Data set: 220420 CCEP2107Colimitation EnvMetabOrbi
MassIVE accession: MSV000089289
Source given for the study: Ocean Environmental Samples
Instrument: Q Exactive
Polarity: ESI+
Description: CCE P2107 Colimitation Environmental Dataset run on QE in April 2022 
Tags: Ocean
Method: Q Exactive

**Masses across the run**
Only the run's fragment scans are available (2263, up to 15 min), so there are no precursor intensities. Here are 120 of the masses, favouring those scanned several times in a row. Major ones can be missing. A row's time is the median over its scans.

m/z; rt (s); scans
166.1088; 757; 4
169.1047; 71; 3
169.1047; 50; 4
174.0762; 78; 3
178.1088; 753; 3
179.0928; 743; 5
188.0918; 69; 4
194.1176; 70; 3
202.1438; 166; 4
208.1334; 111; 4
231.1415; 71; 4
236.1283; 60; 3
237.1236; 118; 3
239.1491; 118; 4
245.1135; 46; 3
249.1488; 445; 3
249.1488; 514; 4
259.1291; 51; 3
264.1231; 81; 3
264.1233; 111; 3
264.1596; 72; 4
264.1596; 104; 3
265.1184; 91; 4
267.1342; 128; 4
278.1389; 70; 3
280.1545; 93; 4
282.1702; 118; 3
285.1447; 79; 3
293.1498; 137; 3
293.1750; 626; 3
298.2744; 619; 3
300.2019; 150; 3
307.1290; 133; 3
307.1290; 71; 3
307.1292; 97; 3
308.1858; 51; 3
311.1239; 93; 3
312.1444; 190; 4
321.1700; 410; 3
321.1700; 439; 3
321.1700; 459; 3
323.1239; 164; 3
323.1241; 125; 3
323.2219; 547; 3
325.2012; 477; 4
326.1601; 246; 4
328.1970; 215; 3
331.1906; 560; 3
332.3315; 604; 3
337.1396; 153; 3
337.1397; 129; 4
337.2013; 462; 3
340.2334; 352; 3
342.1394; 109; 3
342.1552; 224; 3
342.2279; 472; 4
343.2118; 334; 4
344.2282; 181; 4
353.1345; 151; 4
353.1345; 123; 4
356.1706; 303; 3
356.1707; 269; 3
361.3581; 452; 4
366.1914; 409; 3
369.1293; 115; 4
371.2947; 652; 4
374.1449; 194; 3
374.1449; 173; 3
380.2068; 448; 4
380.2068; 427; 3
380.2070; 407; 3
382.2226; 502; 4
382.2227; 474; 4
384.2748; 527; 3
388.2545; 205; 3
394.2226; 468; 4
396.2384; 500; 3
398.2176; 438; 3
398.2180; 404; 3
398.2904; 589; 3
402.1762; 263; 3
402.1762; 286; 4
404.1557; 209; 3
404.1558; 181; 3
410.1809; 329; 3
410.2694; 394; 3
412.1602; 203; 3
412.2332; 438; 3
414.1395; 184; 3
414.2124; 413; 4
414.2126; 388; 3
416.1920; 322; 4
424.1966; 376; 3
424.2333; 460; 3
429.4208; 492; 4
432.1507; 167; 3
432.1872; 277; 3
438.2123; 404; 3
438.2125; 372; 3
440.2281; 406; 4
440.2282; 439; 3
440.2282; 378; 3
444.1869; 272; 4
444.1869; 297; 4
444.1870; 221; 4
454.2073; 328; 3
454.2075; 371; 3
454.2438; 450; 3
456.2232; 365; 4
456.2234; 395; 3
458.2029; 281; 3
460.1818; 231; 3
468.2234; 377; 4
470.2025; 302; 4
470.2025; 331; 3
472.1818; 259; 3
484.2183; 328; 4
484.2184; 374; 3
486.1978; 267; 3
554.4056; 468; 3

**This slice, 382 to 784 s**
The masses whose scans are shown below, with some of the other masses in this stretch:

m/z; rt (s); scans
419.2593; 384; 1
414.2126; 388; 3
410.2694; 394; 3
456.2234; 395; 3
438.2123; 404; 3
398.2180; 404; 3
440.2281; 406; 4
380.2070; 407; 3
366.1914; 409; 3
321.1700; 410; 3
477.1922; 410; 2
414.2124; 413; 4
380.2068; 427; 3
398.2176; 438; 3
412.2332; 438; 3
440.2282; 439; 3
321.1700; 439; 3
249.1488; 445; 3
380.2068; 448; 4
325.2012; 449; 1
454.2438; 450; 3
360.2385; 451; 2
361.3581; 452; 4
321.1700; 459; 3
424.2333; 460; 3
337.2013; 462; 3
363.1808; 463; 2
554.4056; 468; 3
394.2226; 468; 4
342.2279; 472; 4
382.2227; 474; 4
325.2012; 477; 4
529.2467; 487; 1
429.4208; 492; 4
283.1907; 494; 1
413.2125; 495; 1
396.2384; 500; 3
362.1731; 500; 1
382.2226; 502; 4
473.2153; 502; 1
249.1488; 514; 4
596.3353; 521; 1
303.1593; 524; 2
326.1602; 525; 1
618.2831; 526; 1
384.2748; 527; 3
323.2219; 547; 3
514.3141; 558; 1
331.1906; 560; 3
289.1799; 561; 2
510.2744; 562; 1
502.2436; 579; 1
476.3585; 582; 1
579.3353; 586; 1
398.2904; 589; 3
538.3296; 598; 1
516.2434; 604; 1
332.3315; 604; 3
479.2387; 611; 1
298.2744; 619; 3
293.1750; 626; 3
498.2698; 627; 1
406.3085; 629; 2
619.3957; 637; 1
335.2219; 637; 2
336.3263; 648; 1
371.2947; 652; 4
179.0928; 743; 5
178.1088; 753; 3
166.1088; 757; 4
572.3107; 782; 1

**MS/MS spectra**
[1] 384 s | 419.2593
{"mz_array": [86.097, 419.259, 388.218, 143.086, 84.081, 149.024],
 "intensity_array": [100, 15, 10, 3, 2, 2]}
Neutral losses: CH5N to 388.218. By mass alone: 86.097 C5H12N+.

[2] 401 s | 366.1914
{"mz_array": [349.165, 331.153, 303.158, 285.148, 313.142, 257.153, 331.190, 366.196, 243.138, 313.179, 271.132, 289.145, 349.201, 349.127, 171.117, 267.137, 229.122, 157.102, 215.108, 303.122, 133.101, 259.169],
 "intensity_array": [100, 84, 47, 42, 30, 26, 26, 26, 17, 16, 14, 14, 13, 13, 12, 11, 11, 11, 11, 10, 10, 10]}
Ion C19H28NO6+, likely [M+NH4]+ of C19H24O6; structure open.

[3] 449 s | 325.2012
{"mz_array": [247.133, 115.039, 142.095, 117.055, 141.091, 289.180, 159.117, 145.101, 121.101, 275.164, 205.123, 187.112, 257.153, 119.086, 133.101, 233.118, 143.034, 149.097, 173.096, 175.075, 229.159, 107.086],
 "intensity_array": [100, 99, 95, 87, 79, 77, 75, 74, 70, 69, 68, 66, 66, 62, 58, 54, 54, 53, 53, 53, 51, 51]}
Ion C18H29O5+, likely [M+H]+ of C18H28O5; structure open.
Fragment ions: m/z 107.086 C8H11+; m/z 115.039 C5H7O3+; m/z 117.055 C5H9O3+; m/z 119.086 C9H11+; m/z 121.101 C9H13+; m/z 133.101 C10H13+; m/z 141.091 C8H13O2+; m/z 143.034 C6H7O4+; m/z 145.101 C11H13+; m/z 149.097 C10H13O+; m/z 159.117 C12H15+; m/z 173.096 C12H13O+; m/z 175.075 C11H11O2+; m/z 205.123 C13H17O2+; m/z 229.159 C16H21O+; m/z 247.133 C15H19O3+; m/z 257.153 C17H21O2+; m/z 275.164 C17H23O3+; m/z 289.180 C18H25O3+

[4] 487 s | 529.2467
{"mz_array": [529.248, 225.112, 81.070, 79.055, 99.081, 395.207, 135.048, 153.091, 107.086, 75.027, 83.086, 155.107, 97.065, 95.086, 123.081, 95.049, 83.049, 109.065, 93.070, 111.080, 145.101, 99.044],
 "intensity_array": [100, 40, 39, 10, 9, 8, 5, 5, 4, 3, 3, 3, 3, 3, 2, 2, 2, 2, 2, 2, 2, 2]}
Formula candidates: C26H41O9S+ 0.85. If C26H41O9S+: peaks explained: 395.207 C21H31O7+, 225.112 C12H17O4+, 155.107 C9H15O2+, 153.091 C9H13O2+, 145.101 C11H13+, 135.048 C5H11O2S+, 123.081 C8H11O+, 111.080 C7H11O+, 109.065 C7H9O+, 107.086 C8H11+, 99.081 C6H11O+, 99.044 C5H7O2+, 97.065 C6H9O+, 95.086 C7H11+, 95.049 C6H7O+, 93.070 C7H9+, 83.086 C6H11+, 83.049 C5H7O+, 81.070 C6H9+, 79.055 C6H7+, 75.027 C3H7S+.

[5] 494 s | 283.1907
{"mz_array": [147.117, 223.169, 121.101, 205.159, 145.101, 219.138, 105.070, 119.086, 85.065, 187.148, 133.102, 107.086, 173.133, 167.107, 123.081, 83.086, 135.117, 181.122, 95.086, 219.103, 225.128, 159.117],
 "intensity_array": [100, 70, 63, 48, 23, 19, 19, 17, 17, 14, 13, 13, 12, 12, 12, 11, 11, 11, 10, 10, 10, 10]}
Ion C16H27O4+, likely [M+H]+ of C16H26O4; structure open.
Fragment ions: m/z 83.086 C6H11+; m/z 85.065 C5H9O+; m/z 95.086 C7H11+; m/z 105.070 C8H9+; m/z 107.086 C8H11+; m/z 119.086 C9H11+; m/z 121.101 C9H13+; m/z 123.081 C8H11O+; m/z 133.102 C10H13+; m/z 135.117 C10H15+; m/z 145.101 C11H13+; m/z 147.117 C11H15+; m/z 167.107 C10H15O2+; m/z 173.133 C13H17+; m/z 181.122 C11H17O2+; m/z 187.148 C14H19+; m/z 205.159 C14H21O+; m/z 219.138 C14H19O2+; m/z 223.169 C14H23O2+

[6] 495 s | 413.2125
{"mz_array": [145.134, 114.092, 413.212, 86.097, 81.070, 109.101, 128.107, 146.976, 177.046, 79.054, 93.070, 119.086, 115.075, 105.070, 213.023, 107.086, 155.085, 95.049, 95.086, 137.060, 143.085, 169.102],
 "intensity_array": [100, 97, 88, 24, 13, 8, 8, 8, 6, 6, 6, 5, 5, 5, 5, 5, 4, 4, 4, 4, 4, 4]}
By mass alone: 145.134 C7H17N2O+, 128.107 C7H14NO+, 119.086 C9H11+, 115.075 C6H11O2+, 114.092 C6H12NO+, 109.101 C8H13+, 105.070 C8H9+, 93.070 C7H9+, 86.097 C5H12N+, 81.070 C6H9+, 79.054 C6H7+.

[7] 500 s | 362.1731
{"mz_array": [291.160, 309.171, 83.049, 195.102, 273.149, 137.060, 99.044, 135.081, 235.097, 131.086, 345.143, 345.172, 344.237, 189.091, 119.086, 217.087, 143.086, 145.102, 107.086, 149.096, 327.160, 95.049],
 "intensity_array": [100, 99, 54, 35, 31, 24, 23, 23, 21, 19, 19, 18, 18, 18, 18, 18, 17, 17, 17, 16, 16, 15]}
Formula candidates: C16H29NO6P+ 0.78. If C16H29NO6P+: assigned product ions: 217.087 C13H13O3+, 195.102 C11H15O3+, 189.091 C12H13O2+, 149.096 C10H13O+, 145.102 C11H13+, 143.086 C11H11+, 137.060 C8H9O2+, 135.081 C9H11O+, 131.086 C10H11+, 119.086 C9H11+, 107.086 C8H11+, 99.044 C5H7O2+, 95.049 C6H7O+, 83.049 C5H7O+.

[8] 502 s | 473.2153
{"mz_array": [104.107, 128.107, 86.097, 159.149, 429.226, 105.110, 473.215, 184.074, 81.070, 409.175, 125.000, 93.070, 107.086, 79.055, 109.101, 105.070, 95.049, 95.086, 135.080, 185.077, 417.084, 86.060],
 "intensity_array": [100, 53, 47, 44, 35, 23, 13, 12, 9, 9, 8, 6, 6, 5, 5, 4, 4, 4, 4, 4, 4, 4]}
Formula candidates: C22H29N6O6+ 0.14. Neutral losses: CO2 to 429.226. By mass alone: 159.149 C8H19N2O+, 128.107 C7H14NO+, 107.086 C8H11+, 104.107 C5H14NO+, 93.070 C7H9+, 86.097 C5H12N+, 81.070 C6H9+, 79.055 C6H7+.

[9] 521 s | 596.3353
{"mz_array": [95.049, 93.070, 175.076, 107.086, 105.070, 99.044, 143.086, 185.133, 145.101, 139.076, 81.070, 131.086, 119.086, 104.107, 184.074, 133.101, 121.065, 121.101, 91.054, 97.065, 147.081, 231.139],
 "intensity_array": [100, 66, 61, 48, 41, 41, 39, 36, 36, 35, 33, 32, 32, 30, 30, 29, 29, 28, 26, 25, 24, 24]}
Formula candidates: C31H51NO8P+ 0.55. If C31H51NO8P+: fragment formulas: 231.139 C15H19O2+, 185.133 C14H17+, 184.074 C5H15NO4P+, 175.076 C11H11O2+, 147.081 C10H11O+, 145.101 C11H13+, 143.086 C11H11+, 139.076 C8H11O2+, 133.101 C10H13+, 131.086 C10H11+, 121.101 C9H13+, 121.065 C8H9O+, 119.086 C9H11+, 107.086 C8H11+, 105.070 C8H9+, 104.107 C5H14NO+, 99.044 C5H7O2+, 97.065 C6H9O+, 95.049 C6H7O+, 93.070 C7H9+, 91.054 C7H7+, 81.070 C6H9+.

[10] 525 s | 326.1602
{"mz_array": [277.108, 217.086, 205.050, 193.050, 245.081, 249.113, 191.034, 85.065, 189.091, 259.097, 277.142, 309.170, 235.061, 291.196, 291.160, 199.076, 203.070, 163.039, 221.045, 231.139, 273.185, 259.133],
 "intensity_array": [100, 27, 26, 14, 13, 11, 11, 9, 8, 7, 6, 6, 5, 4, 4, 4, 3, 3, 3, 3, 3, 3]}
Ion formula probably C16H24NO6+.
Fragment ions: m/z 85.065 C5H9O+; m/z 189.091 C12H13O2+; m/z 193.050 C10H9O4+; m/z 217.086 C13H13O3+; m/z 245.081 C14H13O4+; m/z 249.113 C14H17O4+; m/z 259.097 C15H15O4+; m/z 277.108 C15H17O5+

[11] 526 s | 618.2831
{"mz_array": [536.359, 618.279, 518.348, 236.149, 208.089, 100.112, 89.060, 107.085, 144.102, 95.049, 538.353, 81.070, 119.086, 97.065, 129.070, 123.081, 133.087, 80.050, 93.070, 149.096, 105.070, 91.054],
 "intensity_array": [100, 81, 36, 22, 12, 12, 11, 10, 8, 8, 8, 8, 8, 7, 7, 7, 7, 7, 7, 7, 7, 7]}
By mass alone: 149.096 C10H13O+, 144.102 C7H14NO2+, 129.070 C10H9+, 123.081 C8H11O+, 119.086 C9H11+, 107.085 C8H11+, 105.070 C8H9+, 100.112 C6H14N+, 97.065 C6H9O+, 95.049 C6H7O+, 93.070 C7H9+, 91.054 C7H7+, 89.060 C4H9O2+, 81.070 C6H9+, 80.050 C5H6N+.

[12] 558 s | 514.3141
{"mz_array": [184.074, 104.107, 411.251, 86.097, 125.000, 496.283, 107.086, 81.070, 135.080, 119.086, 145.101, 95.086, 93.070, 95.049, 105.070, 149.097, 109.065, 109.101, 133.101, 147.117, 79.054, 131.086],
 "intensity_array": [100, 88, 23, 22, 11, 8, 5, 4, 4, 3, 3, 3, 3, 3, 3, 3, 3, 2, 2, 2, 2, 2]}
Ion C23H49NO9P+, likely [M+H]+ of C23H48NO9P; structure open. Class: Glycerophospholipids.
Fragment ions: m/z 86.097 C5H12N+; m/z 104.107 C5H14NO+; m/z 107.086 C8H11+; m/z 125.000 C2H6O4P+; m/z 184.074 C5H15NO4P+; m/z 411.251 C19H40O7P+
Possible structures for C23H48NO9P [M+H]+ (probability): 0.11 CCCCCCC(O)COC(COC(=O)CCCCCCO)COP(=O)([O-])OCC[N+](C)(C)C (in silico); 0.89 none of these

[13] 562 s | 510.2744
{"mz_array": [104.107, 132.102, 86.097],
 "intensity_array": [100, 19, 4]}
Formula candidates: C23H44NO9S+ 0.09. By mass alone: 132.102 C6H14NO2+, 104.107 C5H14NO+.

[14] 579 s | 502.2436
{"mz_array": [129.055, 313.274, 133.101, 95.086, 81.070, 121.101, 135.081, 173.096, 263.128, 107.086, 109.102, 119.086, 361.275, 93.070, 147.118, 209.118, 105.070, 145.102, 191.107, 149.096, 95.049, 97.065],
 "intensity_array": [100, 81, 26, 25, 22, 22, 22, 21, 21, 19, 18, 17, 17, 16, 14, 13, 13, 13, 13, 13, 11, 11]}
Tentatively C=CC(=O)OCC(O)COc1ccc(C(C)(C)c2ccc(OCC(O)COC(=O)C=C)cc2)cc1 or a related isomer (C27H32O8, [M+NH4]+). Class: Benzene and substituted derivatives.
Fragment ions: m/z 81.070 C6H9+; m/z 93.070 C7H9+; m/z 95.049 C6H7O+; m/z 95.086 C7H11+; m/z 97.065 C6H9O+; m/z 105.070 C8H9+; m/z 107.086 C8H11+; m/z 109.102 C8H13+; m/z 119.086 C9H11+; m/z 121.101 C9H13+; m/z 129.055 C6H9O3+; m/z 133.101 C10H13+; m/z 135.081 C9H11O+; m/z 145.102 C11H13+; m/z 147.118 C11H15+; m/z 149.096 C10H13O+; m/z 173.096 C12H13O+; m/z 191.107 C12H15O2+; m/z 209.118 C12H17O3+; m/z 263.128 C15H19O4+
Possible structures for C27H32O8 [M+NH4]+ (probability): 0.18 C=CC(=O)OCC(O)COc1ccc(C(C)(C)c2ccc(OCC(O)COC(=O)C=C)cc2)cc1; 0.82 none of these

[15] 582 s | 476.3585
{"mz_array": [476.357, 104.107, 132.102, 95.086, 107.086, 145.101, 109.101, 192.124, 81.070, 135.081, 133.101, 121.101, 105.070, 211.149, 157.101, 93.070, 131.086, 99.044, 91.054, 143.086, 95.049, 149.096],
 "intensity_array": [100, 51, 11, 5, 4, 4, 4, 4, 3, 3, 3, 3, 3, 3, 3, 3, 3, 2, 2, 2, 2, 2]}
Ion formula probably C25H50NO7+.
Fragment ions: m/z 81.070 C6H9+; m/z 91.054 C7H7+; m/z 93.070 C7H9+; m/z 95.049 C6H7O+; m/z 95.086 C7H11+; m/z 99.044 C5H7O2+; m/z 104.107 C5H14NO+; m/z 105.070 C8H9+; m/z 107.086 C8H11+; m/z 109.101 C8H13+; m/z 121.101 C9H13+; m/z 131.086 C10H11+; m/z 132.102 C6H14NO2+; m/z 133.101 C10H13+; m/z 135.081 C9H11O+; m/z 143.086 C11H11+; m/z 145.101 C11H13+; m/z 149.096 C10H13O+; m/z 157.101 C12H13+; m/z 192.124 C8H18NO4+; m/z 211.149 C16H19+; m/z 476.357 precursor
Possible structures for C25H49NO7 [M+H]+ (probability): 0.27 CCCCCCCCCCCCCCC(=O)OCC(O)COC(OCC[N+](C)(C)C)C(=O)[O-]; 0.73 none of these

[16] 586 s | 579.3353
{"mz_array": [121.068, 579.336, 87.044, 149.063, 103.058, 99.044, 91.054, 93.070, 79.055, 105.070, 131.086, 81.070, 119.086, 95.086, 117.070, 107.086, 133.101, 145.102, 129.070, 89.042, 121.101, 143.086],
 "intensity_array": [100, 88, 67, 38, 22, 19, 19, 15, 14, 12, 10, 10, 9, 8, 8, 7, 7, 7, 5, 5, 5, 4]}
Formula candidates: C32H51O7S+ 0.84. If right, neutral C32H50O7S, [M+H]+. If C32H51O7S+: peaks explained: 149.063 C6H13O2S+, 145.102 C11H13+, 143.086 C11H11+, 133.101 C10H13+, 131.086 C10H11+, 129.070 C10H9+, 121.101 C9H13+, 121.068 C5H13OS+, 119.086 C9H11+, 117.070 C9H9+, 107.086 C8H11+, 105.070 C8H9+, 103.058 C5H11S+, 99.044 C5H7O2+, 95.086 C7H11+, 93.070 C7H9+, 91.054 C7H7+, 89.042 C4H9S+, 87.044 C4H7O2+, 81.070 C6H9+, 79.055 C6H7+.

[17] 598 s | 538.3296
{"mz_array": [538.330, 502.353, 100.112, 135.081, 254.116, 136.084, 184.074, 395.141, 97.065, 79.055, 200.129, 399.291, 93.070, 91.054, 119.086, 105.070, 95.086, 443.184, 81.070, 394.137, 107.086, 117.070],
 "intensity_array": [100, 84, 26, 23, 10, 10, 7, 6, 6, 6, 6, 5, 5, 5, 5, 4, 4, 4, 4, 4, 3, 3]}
Ion formula probably C29H49NO6P+. Another ion of the same compound would help confirm this.

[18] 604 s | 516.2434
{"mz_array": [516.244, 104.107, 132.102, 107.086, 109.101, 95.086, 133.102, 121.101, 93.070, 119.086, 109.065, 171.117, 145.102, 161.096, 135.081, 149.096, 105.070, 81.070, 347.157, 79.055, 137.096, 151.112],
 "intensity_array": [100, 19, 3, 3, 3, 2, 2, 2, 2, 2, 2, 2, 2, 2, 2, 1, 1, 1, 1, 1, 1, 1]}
Formula candidates: C24H38NO11+ 0.33. By mass alone: 171.117 C13H15+, 151.112 C10H15O+, 149.096 C10H13O+, 145.102 C11H13+, 137.096 C9H13O+, 135.081 C9H11O+, 133.102 C10H13+, 132.102 C6H14NO2+, 121.101 C9H13+, 119.086 C9H11+, 109.101 C8H13+, 109.065 C7H9O+, 107.086 C8H11+, 105.070 C8H9+, 104.107 C5H14NO+, 95.086 C7H11+, 93.070 C7H9+, 81.070 C6H9+, 79.055 C6H7+.

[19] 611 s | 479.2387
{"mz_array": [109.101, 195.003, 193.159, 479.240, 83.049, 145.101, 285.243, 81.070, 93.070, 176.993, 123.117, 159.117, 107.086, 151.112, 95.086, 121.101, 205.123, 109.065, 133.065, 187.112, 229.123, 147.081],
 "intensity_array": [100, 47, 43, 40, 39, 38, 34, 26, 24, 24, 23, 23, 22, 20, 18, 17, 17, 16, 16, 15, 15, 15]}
Likely the lipid LPG 14:0 (C20H41O9P, [M+Na]+). A better scan would help confirm this.
Fragment ions: m/z 81.070 C6H9+; m/z 83.049 C5H7O+; m/z 93.070 C7H9+; m/z 95.086 C7H11+; m/z 107.086 C8H11+; m/z 109.065 C7H9O+; m/z 109.101 C8H13+; m/z 121.101 C9H13+; m/z 123.117 C9H15+; m/z 133.065 C9H9O+; m/z 145.101 C11H13+; m/z 147.081 C10H11O+; m/z 151.112 C10H15O+; m/z 159.117 C12H15+; m/z 176.993 C3H7NaO5P+; m/z 187.112 C13H15O+; m/z 193.159 C13H21O+; m/z 195.003 C3H9NaO6P+; m/z 205.123 C13H17O2+; m/z 229.123 C15H17O2+; m/z 285.243 C17H33O3+; m/z 479.240 precursor

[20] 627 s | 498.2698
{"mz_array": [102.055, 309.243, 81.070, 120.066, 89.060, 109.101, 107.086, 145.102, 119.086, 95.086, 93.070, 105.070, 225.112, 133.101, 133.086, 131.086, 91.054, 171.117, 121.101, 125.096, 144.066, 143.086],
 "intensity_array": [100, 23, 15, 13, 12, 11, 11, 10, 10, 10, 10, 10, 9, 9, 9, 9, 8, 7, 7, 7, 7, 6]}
Ion formula probably C25H40NO9+.
Fragment ions: m/z 81.070 C6H9+; m/z 89.060 C4H9O2+; m/z 91.054 C7H7+; m/z 93.070 C7H9+; m/z 95.086 C7H11+; m/z 102.055 C4H8NO2+; m/z 105.070 C8H9+; m/z 107.086 C8H11+; m/z 109.101 C8H13+; m/z 119.086 C9H11+; m/z 120.066 C4H10NO3+; m/z 121.101 C9H13+; m/z 125.096 C8H13O+; m/z 131.086 C10H11+; m/z 133.086 C6H13O3+; m/z 133.101 C10H13+; m/z 143.086 C11H11+; m/z 144.066 C6H10NO3+; m/z 145.102 C11H13+; m/z 171.117 C13H15+; m/z 225.112 C12H17O4+; m/z 309.243 C19H33O3+

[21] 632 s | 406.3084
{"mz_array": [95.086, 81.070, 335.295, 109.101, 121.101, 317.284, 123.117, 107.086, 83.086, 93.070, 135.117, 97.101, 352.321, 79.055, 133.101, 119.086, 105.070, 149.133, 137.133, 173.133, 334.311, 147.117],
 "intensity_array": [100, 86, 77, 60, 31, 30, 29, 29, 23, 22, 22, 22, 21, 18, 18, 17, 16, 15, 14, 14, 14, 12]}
Formula candidates: C21H45NO4P+ 0.45. By mass alone: 173.133 C13H17+, 149.133 C11H17+, 147.117 C11H15+, 137.133 C10H17+, 135.117 C10H15+, 133.101 C10H13+, 123.117 C9H15+, 121.101 C9H13+, 119.086 C9H11+, 109.101 C8H13+, 107.086 C8H11+, 105.070 C8H9+, 97.101 C7H13+, 95.086 C7H11+, 93.070 C7H9+, 83.086 C6H11+, 81.070 C6H9+, 79.055 C6H7+.

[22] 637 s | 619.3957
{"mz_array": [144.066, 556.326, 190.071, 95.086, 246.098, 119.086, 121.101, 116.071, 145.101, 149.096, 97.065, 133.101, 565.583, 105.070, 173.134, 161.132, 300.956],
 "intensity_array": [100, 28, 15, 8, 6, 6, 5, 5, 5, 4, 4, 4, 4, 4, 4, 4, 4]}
By mass alone: 144.066 C6H10NO3+, 121.101 C9H13+, 119.086 C9H11+, 95.086 C7H11+.

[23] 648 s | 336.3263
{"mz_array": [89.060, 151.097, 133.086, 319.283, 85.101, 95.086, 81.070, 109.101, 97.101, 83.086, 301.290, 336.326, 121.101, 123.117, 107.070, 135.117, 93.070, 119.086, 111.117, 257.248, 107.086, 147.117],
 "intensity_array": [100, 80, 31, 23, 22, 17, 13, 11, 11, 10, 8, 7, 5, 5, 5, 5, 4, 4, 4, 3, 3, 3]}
The ion is C22H42NO+. Possibly formed in the source. Much of the strong signal is not assigned to this ion.

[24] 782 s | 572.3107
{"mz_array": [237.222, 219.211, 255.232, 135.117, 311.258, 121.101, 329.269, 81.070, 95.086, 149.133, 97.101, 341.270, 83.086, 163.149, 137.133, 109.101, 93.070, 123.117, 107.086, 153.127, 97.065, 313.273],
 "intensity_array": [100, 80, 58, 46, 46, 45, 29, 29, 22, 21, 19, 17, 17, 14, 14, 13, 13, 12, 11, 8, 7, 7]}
Likely the lipid SQMG 16:1 (C25H46O11S, [M+NH4]+).
Fragment ions: m/z 81.070 C6H9+; m/z 83.086 C6H11+; m/z 93.070 C7H9+; m/z 95.086 C7H11+; m/z 97.065 C6H9O+; m/z 97.101 C7H13+; m/z 107.086 C8H11+; m/z 109.101 C8H13+; m/z 121.101 C9H13+; m/z 123.117 C9H15+; m/z 135.117 C10H15+; m/z 137.133 C10H17+; m/z 149.133 C11H17+; m/z 153.127 C10H17O+; m/z 163.149 C12H19+; m/z 219.211 C16H27+; m/z 237.222 C16H29O+; m/z 255.232 C16H31O2+; m/z 311.258 C19H35O3+; m/z 313.273 C19H37O3+; m/z 329.269 C19H37O4+; m/z 341.270 C20H37O4+

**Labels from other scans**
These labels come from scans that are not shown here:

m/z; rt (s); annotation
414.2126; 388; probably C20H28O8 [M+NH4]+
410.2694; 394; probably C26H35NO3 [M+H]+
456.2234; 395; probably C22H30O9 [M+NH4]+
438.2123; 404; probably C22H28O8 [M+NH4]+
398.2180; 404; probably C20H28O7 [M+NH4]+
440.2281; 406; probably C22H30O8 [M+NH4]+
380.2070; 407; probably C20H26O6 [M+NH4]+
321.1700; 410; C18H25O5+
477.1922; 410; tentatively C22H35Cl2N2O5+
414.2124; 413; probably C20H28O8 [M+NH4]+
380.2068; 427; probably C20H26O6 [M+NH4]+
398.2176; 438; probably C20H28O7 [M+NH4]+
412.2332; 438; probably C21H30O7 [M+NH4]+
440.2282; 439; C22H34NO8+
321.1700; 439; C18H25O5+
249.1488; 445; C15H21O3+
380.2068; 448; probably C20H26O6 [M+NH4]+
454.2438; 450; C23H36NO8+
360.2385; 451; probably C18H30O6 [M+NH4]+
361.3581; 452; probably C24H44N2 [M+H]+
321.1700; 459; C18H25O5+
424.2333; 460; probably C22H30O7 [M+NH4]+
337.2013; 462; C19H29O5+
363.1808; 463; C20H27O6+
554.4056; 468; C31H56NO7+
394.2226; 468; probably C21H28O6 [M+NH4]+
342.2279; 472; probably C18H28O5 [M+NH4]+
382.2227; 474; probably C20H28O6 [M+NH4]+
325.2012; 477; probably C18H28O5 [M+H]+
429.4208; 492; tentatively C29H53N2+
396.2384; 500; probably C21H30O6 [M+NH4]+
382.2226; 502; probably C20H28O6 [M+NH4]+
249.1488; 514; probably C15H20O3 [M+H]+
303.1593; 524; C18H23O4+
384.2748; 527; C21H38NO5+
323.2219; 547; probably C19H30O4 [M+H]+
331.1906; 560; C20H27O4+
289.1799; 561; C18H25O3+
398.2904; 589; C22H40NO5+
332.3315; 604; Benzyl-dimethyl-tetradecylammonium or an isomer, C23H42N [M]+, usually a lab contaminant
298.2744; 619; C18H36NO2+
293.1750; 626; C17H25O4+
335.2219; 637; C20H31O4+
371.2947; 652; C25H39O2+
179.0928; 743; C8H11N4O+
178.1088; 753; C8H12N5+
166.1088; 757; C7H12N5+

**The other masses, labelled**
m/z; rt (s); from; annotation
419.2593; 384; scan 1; not assigned
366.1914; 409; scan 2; probably C19H24O6 [M+NH4]+
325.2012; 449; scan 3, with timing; probably [M+H-H2O]+ of the molecule that gives 360.2385 (C18H30O6)
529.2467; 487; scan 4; not assigned
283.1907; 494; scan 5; probably C16H26O4 [M+H]+
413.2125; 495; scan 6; not assigned
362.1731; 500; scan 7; not assigned
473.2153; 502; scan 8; not assigned
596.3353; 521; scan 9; not assigned
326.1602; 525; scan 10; tentatively C16H24NO6+
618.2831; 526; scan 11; not assigned
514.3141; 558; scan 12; probably C23H48NO9P [M+H]+
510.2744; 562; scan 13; not assigned
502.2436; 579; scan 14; tentatively C=CC(=O)OCC(O)COc1ccc(C(C)(C)c2ccc(OCC(O)COC(=O)C=C)cc2)cc1 or an isomer, C27H32O8 [M+NH4]+, usually a lab contaminant
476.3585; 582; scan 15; tentatively C25H50NO7+
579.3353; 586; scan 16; not assigned
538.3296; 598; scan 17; tentatively C29H49NO6P+
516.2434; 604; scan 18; not assigned
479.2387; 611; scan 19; likely LPG 14:0, C20H41O9P [M+Na]+
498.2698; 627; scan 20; tentatively C25H40NO9+
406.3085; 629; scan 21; not assigned
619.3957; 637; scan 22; not assigned
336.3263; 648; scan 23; probably C22H42NO+ (the spectrum may be mixed)
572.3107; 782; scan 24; likely SQMG 16:1, C25H46O11S [M+NH4]+

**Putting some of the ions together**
- At 451 s, 2 masses probably come from one molecule, C18H30O6: 360.2385 [M+NH4]+ and 325.2012 [M+H-H2O]+.